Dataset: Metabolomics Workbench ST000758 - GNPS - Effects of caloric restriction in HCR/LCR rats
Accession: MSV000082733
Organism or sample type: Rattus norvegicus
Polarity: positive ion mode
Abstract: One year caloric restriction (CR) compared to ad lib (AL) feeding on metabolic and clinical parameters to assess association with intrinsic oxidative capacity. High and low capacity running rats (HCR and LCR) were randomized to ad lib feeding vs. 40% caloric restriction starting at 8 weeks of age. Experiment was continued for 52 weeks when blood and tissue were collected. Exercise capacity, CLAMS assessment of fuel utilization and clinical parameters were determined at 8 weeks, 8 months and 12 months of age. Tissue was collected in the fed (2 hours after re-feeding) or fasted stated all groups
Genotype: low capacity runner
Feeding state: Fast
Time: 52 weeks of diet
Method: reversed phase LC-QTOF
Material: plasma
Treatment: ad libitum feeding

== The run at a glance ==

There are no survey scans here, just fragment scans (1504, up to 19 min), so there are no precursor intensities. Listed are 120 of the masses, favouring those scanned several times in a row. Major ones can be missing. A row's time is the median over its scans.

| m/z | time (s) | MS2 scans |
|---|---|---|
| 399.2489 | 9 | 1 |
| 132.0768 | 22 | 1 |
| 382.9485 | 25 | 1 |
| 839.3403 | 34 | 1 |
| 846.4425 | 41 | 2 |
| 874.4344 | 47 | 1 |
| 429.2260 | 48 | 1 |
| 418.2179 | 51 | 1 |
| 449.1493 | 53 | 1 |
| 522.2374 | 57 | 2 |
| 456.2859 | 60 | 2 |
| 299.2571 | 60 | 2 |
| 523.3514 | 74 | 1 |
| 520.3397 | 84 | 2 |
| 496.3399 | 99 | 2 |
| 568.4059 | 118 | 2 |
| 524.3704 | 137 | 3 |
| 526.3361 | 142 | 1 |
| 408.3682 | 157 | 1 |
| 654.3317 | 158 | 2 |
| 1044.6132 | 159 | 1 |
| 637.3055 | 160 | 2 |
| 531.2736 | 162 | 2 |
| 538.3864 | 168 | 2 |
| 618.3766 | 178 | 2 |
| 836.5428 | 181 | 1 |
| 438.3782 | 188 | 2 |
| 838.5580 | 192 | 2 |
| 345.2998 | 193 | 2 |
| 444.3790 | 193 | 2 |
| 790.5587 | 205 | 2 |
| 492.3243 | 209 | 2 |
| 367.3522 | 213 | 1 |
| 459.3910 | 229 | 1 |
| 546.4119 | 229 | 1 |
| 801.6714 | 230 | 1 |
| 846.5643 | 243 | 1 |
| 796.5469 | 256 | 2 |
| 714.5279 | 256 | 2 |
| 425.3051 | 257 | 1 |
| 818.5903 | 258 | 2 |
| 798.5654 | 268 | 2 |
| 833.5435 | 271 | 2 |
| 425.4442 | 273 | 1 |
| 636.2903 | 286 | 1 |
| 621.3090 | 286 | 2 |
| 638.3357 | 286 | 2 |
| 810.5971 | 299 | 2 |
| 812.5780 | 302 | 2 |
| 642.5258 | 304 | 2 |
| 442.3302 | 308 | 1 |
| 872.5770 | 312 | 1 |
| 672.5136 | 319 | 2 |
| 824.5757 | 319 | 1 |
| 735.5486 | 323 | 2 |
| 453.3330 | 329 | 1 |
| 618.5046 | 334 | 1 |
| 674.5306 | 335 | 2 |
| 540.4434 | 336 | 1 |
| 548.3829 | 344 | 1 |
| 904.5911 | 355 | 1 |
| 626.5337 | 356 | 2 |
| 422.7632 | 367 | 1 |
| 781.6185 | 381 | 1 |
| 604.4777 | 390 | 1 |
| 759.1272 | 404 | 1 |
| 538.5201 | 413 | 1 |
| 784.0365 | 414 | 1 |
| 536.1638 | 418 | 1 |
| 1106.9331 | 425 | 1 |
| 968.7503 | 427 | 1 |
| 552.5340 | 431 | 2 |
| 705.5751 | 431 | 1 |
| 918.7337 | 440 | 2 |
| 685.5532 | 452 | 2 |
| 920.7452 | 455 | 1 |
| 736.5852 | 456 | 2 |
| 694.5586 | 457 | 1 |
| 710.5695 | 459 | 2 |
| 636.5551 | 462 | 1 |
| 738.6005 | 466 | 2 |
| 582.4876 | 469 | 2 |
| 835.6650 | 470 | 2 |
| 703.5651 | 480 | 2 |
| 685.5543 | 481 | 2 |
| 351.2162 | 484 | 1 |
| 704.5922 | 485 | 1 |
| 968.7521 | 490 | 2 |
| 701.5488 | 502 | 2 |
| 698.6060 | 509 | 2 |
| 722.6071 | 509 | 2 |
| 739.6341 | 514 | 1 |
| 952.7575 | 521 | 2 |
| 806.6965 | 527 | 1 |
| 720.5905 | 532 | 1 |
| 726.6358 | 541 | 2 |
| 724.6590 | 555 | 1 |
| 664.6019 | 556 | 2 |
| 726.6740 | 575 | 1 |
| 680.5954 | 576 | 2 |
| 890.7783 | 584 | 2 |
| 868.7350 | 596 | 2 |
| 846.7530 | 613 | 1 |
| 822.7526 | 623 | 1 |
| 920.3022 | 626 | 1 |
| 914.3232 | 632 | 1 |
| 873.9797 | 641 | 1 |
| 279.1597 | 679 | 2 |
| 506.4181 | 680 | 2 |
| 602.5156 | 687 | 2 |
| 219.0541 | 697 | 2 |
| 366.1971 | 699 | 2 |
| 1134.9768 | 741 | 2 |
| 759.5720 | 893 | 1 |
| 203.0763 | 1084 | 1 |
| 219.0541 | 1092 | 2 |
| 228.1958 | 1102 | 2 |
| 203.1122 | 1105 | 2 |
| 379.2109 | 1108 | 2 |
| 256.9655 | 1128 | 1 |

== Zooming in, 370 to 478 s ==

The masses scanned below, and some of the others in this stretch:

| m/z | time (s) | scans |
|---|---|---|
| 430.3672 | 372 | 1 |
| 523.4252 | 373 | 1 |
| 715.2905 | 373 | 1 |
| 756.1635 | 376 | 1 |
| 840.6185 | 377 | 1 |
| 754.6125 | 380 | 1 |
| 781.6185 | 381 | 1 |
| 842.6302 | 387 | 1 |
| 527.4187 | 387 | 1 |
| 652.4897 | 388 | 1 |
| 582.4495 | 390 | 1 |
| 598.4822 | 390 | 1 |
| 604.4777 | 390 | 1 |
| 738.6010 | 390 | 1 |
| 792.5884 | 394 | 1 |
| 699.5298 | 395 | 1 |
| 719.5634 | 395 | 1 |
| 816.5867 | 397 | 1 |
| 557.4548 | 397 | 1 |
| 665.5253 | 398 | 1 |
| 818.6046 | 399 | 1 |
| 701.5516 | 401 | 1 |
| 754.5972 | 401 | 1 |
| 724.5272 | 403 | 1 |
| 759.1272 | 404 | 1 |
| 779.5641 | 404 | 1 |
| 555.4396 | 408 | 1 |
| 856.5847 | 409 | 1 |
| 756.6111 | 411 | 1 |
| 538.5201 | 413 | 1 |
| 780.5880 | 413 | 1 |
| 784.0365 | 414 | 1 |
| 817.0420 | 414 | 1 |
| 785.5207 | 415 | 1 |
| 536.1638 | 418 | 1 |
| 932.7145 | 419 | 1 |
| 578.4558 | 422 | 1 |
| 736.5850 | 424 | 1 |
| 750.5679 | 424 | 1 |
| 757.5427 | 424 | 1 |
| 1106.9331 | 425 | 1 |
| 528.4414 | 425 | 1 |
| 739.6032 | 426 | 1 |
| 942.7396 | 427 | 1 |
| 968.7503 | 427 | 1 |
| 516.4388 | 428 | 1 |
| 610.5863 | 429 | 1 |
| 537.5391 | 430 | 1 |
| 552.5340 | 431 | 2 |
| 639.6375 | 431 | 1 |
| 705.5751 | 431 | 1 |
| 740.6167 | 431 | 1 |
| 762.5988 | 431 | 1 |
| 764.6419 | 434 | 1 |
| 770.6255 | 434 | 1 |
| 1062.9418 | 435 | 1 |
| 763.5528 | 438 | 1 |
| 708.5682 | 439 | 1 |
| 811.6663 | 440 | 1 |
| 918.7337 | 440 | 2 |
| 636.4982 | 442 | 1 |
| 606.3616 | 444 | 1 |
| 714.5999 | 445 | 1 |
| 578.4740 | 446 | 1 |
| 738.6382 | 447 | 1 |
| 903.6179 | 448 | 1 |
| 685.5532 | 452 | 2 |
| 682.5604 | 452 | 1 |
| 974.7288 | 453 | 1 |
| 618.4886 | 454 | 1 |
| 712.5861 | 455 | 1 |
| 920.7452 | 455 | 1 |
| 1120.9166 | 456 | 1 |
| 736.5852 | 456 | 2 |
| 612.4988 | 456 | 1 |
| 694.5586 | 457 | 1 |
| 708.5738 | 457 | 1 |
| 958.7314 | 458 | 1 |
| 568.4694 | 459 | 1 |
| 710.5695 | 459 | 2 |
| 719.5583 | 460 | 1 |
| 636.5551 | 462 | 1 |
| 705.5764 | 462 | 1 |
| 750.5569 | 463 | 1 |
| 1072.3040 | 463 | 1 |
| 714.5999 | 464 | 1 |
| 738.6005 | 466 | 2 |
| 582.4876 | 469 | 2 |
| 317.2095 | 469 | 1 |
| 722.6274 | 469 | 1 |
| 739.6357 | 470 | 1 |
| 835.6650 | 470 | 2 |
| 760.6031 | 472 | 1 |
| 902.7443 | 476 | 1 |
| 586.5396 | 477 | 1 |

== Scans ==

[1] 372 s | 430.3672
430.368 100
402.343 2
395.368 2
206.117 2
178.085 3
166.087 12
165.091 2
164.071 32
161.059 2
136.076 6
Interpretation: Candidate ion formulas, none certain: C28H48NO2+ 0.93. The first would be C28H47NO2 as [M+H]+. Assuming C28H48NO2+: peaks explained: 206.117 C12H16NO2+, 166.087 C9H12NO2+, 165.091 C10H13O2+, 164.071 C9H10NO2+, 136.076 C8H10NO+. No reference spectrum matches.

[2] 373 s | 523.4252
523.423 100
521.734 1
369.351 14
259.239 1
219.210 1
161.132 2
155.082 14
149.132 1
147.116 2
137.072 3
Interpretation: Candidate ion formulas, none certain: C34H55N2O2+ 0.59. The first would be C34H54N2O2 as [M+H]+. Assuming C34H55N2O2+: assigned product ions: 369.351 C27H45+, 259.239 C14H31N2O2+, 161.132 C12H17+, 155.082 C7H11N2O2+, 149.132 C11H17+, 147.116 C11H15+, 137.072 C7H9N2O+. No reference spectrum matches.

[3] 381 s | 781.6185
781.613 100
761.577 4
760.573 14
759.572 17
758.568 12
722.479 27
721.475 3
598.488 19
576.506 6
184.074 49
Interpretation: Tentatively the lipid SM 40:4;O2 (C45H85N2O6P, [M+H]+).

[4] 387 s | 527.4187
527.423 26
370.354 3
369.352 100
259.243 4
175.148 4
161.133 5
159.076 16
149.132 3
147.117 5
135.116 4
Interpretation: Tentative composition C33H55N2O3+.
Peak formulas, by exact mass:
- m/z 147.117 C11H15+
- m/z 159.076 C6H11N2O3+
- m/z 161.133 C12H17+
- m/z 259.243 C19H31+
- m/z 369.352 C27H45+
- m/z 527.423 C33H55N2O3+ (precursor)

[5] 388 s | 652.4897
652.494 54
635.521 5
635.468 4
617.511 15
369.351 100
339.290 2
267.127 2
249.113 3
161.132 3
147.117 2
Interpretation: Ion C41H66NO5+, likely [M+NH4]+ of C41H62O5; structure open. Class: Steroids and steroid derivatives.
Peak formulas, by exact mass:
- m/z 369.351 C27H45+
- m/z 635.468 C41H63O5+ loss of NH3
- m/z 652.494 C41H66NO5+ (precursor)

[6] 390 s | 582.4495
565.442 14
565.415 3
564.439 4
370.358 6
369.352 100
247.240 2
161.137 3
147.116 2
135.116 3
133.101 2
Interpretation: Tentative composition C37H60NO4+. Class: Steroids and steroid derivatives.
Peak formulas, by exact mass:
- m/z 369.352 C27H45+

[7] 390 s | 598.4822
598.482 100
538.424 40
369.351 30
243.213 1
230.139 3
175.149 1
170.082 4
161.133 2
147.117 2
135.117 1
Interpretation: Ion formula C38H64NO4+; adduct and structure open.

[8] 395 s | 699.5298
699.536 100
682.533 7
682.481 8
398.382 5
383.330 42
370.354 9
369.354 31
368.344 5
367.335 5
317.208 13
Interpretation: Tentative composition C42H71N2O6+.
Peak formulas, by exact mass:
- m/z 317.208 C15H29N2O5+
- m/z 368.344 C27H44+•
- m/z 369.354 C27H45+
- m/z 383.330 C27H43O+
- m/z 682.533 C42H70N2O5+•
- m/z 699.536 C42H71N2O6+ (precursor)

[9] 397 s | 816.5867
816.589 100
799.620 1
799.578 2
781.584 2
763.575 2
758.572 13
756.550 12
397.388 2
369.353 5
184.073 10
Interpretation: Tentative composition C46H84NNaO7P+. This scan alone may not settle the call.

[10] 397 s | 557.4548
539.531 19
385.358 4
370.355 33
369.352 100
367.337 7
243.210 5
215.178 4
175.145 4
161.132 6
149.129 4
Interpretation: Tentative composition C36H61O4+. Class: Steroids and steroid derivatives. This scan alone may not settle the call.
Peak formulas, by exact mass:
- m/z 161.132 C12H17+
- m/z 243.210 C18H27+
- m/z 367.337 C27H43+
- m/z 369.352 C27H45+

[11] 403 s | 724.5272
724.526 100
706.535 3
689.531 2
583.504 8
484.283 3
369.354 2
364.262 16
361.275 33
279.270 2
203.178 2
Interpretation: Tentatively the lipid PE O-36:5 (C41H74NO7P, [M+H]+).
Peak formulas, by exact mass:
- m/z 279.270 C19H35O+
- m/z 361.275 C23H37O3+
- m/z 364.262 C18H39NO4P+
- m/z 369.354 C27H45+
- m/z 484.283 C25H43NO6P+
- m/z 724.526 C41H75NO7P+ (precursor)

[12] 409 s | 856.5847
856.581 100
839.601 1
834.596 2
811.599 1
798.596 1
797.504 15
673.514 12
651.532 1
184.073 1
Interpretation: Tentative composition C48H84NNaO8P+.

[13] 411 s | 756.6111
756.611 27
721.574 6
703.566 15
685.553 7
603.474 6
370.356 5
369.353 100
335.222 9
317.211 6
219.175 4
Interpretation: Tentatively CCCCCC(O)C=CC1C(O)CC(O)C1CC(=O)CCCCC(=O)OC1CCC2(C)C(=CCC3C2CCC2(C)C(C(C)CCCC(C)C)CCC32)C1 (C47H78O6, [M+NH4]+). Class: Steroids and steroid derivatives.
Peak formulas, by exact mass:
- m/z 317.211 C20H29O3+
- m/z 335.222 C20H31O4+
- m/z 369.353 C27H45+
- m/z 703.566 C47H75O4+ loss of 2 H2O + NH3
- m/z 756.611 C47H82NO6+ (precursor)
Possible structures for C47H78O6 [M+NH4]+ (probability):
- CCCCCC(O)C=CC1C(O)CC(O)C1CC(=O)CCCCC(=O)OC1CCC2(C)C(=CCC3C2CCC2(C)C(C(C)CCCC(C)C)CCC32)C1, p=56%
- CCCCCC(O)C=CC1OC(O)CC(O)C1CC=CCCCC(=O)OC1CCC2(C)C(=CCC3C2CCC2(C)C(C(C)CCCC(C)C)CCC32)C1, p=25%
- none of these, p=19%

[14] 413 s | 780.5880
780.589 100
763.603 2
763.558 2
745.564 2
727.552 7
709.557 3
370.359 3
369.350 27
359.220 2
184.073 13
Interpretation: Tentative composition C45H83NO7P+.

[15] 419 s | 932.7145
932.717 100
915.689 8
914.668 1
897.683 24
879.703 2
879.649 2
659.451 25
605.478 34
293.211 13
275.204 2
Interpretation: Mass differences fit NH3 to 915.689, H2O + NH3 to 897.683. Formula: undetermined. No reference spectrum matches.

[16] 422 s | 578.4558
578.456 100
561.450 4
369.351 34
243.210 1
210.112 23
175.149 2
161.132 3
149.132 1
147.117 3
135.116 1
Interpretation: Ion C38H60NO3+, likely [M+H]+ of C38H59NO3; structure open. Class: Steroids and steroid derivatives.
Peak formulas, by exact mass:
- m/z 147.117 C11H15+
- m/z 175.149 C13H19+
- m/z 210.112 C11H16NO3+
- m/z 369.351 C27H45+
- m/z 578.456 C38H60NO3+ (precursor)

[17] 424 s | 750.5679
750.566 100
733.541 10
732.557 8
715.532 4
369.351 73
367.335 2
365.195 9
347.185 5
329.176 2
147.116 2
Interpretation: Candidate ion formulas, none certain: C47H76NO6+ 0.51. Assuming C47H76NO6+: peaks explained: 733.541 C47H73O6+, 732.557 C47H74NO5+, 715.532 C47H71O5+, 369.351 C27H45+, 365.195 C20H29O6+, 347.185 C20H27O5+. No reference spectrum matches.

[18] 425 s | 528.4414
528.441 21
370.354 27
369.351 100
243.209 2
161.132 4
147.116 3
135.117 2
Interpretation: Tentative composition C34H58NO3+.
Peak formulas, by exact mass:
- m/z 369.351 C27H45+
- m/z 528.441 C34H58NO3+ (precursor)

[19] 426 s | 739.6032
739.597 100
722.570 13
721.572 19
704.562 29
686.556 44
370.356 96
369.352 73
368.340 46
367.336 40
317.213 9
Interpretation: Ion formula C47H80NO5+; adduct and structure open. The selected precursor is its M+1 isotope peak.

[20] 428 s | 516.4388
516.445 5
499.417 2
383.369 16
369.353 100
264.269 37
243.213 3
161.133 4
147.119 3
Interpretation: Candidate ion formulas, none certain: C33H58NO3+ 0.47. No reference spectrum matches.

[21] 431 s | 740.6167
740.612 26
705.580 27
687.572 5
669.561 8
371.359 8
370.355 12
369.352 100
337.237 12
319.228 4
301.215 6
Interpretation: Ion C47H82NO5+, likely [M+NH4]+ of C47H78O5; structure open.
Peak formulas, by exact mass:
- m/z 319.228 C20H31O3+
- m/z 337.237 C20H33O4+
- m/z 369.352 C27H45+
- m/z 669.561 C47H73O2+
- m/z 687.572 C47H75O3+ loss of 2 H2O + NH3
- m/z 705.580 C47H77O4+ loss of H2O + NH3
- m/z 740.612 C47H82NO5+ (precursor)

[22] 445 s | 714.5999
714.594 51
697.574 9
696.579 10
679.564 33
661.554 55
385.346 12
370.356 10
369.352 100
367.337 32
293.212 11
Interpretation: Mass differences fit H2O + NH3 to 679.564. Candidate ion formulas, none certain: C40H80N3O7+ 0.31; C43H81NNaO5+ 0.08. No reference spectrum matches.

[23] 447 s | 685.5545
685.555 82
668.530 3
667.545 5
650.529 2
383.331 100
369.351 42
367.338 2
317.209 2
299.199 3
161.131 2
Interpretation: Tentative composition C47H73O3+. This ion alone may not settle the call.
Peak formulas, by exact mass:
- m/z 369.351 C27H45+
- m/z 383.331 C27H43O+
- m/z 667.545 C47H71O2+ loss of H2O
- m/z 685.555 C47H73O3+ (precursor)

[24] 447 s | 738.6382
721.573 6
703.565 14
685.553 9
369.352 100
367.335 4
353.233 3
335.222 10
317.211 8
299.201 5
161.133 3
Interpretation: Tentative composition C48H84NO4+. Class: Steroids and steroid derivatives.
Peak formulas, by exact mass:
- m/z 299.201 C20H27O2+
- m/z 317.211 C20H29O3+
- m/z 335.222 C20H31O4+
- m/z 369.352 C27H45+
Possible structures for C48H80O4 [M+NH4]+ (probability):
- CCCCCC1CCC(C2CCC(OC(=O)CCC(=O)OC3CCC4(C)C(=CCC5C4CCC4(C)C(C(C)CCCC(C)C)CCC54)C3)CC2)CC1, p=31%
- none of these, p=69%

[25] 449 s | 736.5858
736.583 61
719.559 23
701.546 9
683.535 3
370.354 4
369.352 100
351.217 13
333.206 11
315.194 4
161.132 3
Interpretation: Candidate ion formulas, none certain: C42H78N3O7+ 0.16. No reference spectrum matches.

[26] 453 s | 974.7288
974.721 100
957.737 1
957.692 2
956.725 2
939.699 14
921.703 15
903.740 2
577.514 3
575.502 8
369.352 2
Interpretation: Mass differences fit H2O to 956.725, H2O + NH3 to 939.699. Formula: undetermined. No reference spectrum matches.

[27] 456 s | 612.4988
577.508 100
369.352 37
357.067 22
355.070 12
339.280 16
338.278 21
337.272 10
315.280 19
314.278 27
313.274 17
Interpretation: Tentative composition C39H66NO4+. This scan alone may not settle the call. Some main peaks are unassigned, so the spectrum may be mixed.

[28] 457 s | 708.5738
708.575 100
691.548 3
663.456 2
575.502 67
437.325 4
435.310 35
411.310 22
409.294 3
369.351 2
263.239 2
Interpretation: Candidate ion formulas, none certain: C40H79NNaO7+ 0.14. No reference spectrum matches.

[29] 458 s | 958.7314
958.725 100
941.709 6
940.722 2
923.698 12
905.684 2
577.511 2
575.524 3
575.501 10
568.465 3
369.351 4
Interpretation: Mass differences fit NH3 to 941.709, H2O to 940.722, H2O + NH3 to 923.698. Formula: undetermined. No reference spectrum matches.

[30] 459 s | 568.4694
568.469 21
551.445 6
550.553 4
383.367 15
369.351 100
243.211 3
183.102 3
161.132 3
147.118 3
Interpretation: Ion C37H62NO3+, likely [M+NH4]+ of C37H58O3; structure open. Class: Steroids and steroid derivatives.
Peak formulas, by exact mass:
- m/z 369.351 C27H45+
- m/z 383.367 C28H47+
- m/z 568.469 C37H62NO3+ (precursor)

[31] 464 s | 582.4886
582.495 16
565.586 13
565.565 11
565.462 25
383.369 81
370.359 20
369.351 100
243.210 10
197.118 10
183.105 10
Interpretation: Tentative composition C38H64NO3+.
Peak formulas, by exact mass:
- m/z 197.118 C11H17O3+
- m/z 243.210 C18H27+
- m/z 369.351 C27H45+
- m/z 370.359 C27H46+•
- m/z 383.369 C28H47+
- m/z 565.462 C38H61O3+ loss of NH3
- m/z 582.495 C38H64NO3+ (precursor)

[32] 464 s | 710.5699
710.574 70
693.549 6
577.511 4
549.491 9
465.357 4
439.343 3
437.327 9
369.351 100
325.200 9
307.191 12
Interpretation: Tentative composition C45H76NO5+.
Peak formulas, by exact mass:
- m/z 307.191 C18H27O4+
- m/z 369.351 C27H45+
- m/z 437.327 C26H45O5+
- m/z 465.357 C28H49O5+
- m/z 549.491 C35H65O4+
- m/z 693.549 C45H73O5+ loss of NH3
- m/z 710.574 C45H76NO5+ (precursor)

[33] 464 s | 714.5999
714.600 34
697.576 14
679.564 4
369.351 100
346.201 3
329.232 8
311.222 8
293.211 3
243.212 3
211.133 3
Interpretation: Tentatively the lipid CE 18:2;O3 (C45H76O5, [M+NH4]+).
Peak formulas, by exact mass:
- m/z 311.222 C18H31O4+
- m/z 329.232 C18H33O5+
- m/z 369.351 C27H45+
- m/z 697.576 C45H77O5+ loss of NH3
- m/z 714.600 C45H80NO5+ (precursor)

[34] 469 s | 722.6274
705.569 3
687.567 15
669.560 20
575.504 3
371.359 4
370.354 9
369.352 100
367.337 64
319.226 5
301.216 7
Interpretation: Tentative composition C44H84NO6+.
Peak formulas, by exact mass:
- m/z 301.216 C20H29O2+
- m/z 319.226 C20H31O3+
- m/z 367.337 C27H43+
- m/z 369.352 C27H45+

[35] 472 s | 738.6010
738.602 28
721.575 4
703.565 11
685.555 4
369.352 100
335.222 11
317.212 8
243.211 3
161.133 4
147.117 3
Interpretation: Tentatively CCCCCC(O)C=CC1C(O)CC(=O)C1CC=CCCCC(=O)OC1CCC2(C)C(=CCC3C2CCC2(C)C(C(C)CCCC(C)C)CCC32)C1 or a related isomer (C47H76O5, [M+NH4]+). Class: Steroids and steroid derivatives.
Peak formulas, by exact mass:
- m/z 317.212 C20H29O3+
- m/z 335.222 C20H31O4+
- m/z 369.352 C27H45+
- m/z 685.555 C47H73O3+ loss of 2 H2O + NH3
- m/z 703.565 C47H75O4+ loss of H2O + NH3
- m/z 738.602 C47H80NO5+ (precursor)
Possible structures for C47H76O5 [M+NH4]+ (probability):
- CCCCCC(O)C=CC1C(O)CC(=O)C1CC=CCCCC(=O)OC1CCC2(C)C(=CCC3C2CCC2(C)C(C(C)CCCC(C)C)CCC32)C1, p=30%
- none of these, p=70%

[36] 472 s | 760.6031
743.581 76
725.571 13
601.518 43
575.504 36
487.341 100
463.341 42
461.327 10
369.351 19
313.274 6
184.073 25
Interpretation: Mass differences fit NH3 to 743.581, H2O + NH3 to 725.571. Formula: undetermined. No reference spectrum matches.

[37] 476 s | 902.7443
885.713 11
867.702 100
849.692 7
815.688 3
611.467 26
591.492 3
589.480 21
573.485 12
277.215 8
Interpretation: Formula: undetermined. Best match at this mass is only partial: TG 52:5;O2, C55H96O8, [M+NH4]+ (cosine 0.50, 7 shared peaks).

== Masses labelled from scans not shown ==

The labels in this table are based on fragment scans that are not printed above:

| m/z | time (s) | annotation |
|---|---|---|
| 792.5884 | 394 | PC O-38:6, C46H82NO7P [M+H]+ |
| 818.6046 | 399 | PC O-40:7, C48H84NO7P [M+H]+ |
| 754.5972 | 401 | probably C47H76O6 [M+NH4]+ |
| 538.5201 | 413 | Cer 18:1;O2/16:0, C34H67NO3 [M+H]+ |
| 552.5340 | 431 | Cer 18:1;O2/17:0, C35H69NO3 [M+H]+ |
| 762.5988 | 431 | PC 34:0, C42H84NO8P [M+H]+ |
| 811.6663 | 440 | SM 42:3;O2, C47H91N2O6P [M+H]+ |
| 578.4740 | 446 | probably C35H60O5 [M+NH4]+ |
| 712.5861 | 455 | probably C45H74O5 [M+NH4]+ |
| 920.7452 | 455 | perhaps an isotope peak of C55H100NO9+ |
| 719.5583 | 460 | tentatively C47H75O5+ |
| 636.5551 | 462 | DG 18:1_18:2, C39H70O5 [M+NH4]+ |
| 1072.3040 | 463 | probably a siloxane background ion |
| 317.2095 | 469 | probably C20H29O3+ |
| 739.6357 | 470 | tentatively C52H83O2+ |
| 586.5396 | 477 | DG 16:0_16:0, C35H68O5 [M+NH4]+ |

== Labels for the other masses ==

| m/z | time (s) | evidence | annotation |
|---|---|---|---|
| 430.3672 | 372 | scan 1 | unassigned |
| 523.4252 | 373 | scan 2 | unassigned |
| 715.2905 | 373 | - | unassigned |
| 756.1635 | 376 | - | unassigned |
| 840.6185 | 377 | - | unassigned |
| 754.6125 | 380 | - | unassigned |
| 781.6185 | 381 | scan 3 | tentatively SM 40:4;O2, C45H85N2O6P [M+H]+ |
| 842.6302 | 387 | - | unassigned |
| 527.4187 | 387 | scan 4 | tentatively C33H55N2O3+ |
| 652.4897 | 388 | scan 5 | probably C41H62O5 [M+NH4]+ |
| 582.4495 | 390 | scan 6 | tentatively C37H60NO4+ |
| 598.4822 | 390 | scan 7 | probably C38H64NO4+ |
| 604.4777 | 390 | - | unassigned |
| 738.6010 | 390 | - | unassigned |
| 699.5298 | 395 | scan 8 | tentatively C42H71N2O6+ |
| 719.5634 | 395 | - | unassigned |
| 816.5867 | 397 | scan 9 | tentatively C46H84NNaO7P+ |
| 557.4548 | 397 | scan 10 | tentatively C36H61O4+ |
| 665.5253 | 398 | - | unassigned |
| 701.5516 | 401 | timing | probably [M+H-2H2O]+ of the molecule that gives 754.5972 (C47H76O6) |
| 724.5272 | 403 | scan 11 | tentatively PE O-36:5, C41H74NO7P [M+H]+ |
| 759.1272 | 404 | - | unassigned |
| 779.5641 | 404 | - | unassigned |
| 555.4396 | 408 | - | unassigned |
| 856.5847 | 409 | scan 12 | tentatively C48H84NNaO8P+ |
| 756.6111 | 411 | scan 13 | tentatively CCCCCC(O)C=CC1C(O)CC(O)C1CC(=O)CCCCC(=O)OC1CCC2(C)C(=CCC3C2CCC2(C)C(C(C)CCCC(C)C)CCC32)C1, C47H78O6 [M+NH4]+ |
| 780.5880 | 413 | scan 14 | tentatively C45H83NO7P+ |
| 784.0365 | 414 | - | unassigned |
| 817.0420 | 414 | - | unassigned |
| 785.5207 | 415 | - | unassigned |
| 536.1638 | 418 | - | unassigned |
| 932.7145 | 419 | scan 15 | unassigned |
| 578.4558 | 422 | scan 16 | probably C38H59NO3 [M+H]+ |
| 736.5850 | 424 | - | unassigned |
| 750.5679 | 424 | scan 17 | unassigned |
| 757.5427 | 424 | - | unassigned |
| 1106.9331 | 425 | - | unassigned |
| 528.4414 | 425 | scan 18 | tentatively C34H58NO3+ |
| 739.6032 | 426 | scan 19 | perhaps an isotope peak of C47H80NO5+ |
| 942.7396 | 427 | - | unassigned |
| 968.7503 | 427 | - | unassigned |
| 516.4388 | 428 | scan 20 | unassigned |
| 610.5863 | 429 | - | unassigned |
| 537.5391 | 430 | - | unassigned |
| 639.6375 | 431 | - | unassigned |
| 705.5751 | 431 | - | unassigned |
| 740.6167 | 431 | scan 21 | probably C47H78O5 [M+NH4]+ |
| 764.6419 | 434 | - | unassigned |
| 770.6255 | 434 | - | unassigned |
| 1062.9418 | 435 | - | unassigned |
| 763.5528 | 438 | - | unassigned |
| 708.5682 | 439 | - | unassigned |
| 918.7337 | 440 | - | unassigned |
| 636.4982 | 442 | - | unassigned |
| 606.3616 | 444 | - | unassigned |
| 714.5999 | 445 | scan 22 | unassigned |
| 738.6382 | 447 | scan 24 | tentatively C48H84NO4+ |
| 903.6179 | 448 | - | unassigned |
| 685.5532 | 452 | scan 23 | tentatively C47H73O3+ |
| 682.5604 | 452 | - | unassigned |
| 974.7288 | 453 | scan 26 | unassigned |
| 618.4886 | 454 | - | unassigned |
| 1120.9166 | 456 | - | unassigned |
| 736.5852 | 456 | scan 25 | unassigned |
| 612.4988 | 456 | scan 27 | tentatively C39H66NO4+ (the spectrum may be mixed) |
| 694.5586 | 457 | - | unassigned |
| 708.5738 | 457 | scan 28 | unassigned |
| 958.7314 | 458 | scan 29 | unassigned |
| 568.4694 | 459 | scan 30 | probably C37H58O3 [M+NH4]+ |
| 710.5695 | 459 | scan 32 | tentatively C45H76NO5+ |
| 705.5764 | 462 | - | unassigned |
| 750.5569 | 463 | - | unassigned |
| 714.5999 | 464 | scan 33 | tentatively CE 18:2;O3, C45H76O5 [M+NH4]+ |
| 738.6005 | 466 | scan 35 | tentatively CCCCCC(O)C=CC1C(O)CC(=O)C1CC=CCCCC(=O)OC1CCC2(C)C(=CCC3C2CCC2(C)C(C(C)CCCC(C)C)CCC32)C1 or an isomer, C47H76O5 [M+NH4]+ |
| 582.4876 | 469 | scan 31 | tentatively C38H64NO3+ |
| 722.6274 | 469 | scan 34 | tentatively C44H84NO6+ |
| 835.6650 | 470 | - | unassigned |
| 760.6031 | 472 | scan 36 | unassigned |
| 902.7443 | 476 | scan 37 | unassigned |

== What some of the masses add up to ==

- At 401 s, 2 masses probably come from one molecule, C47H76O6: 754.5972 [M+NH4]+ and 701.5516 [M+H-2H2O]+.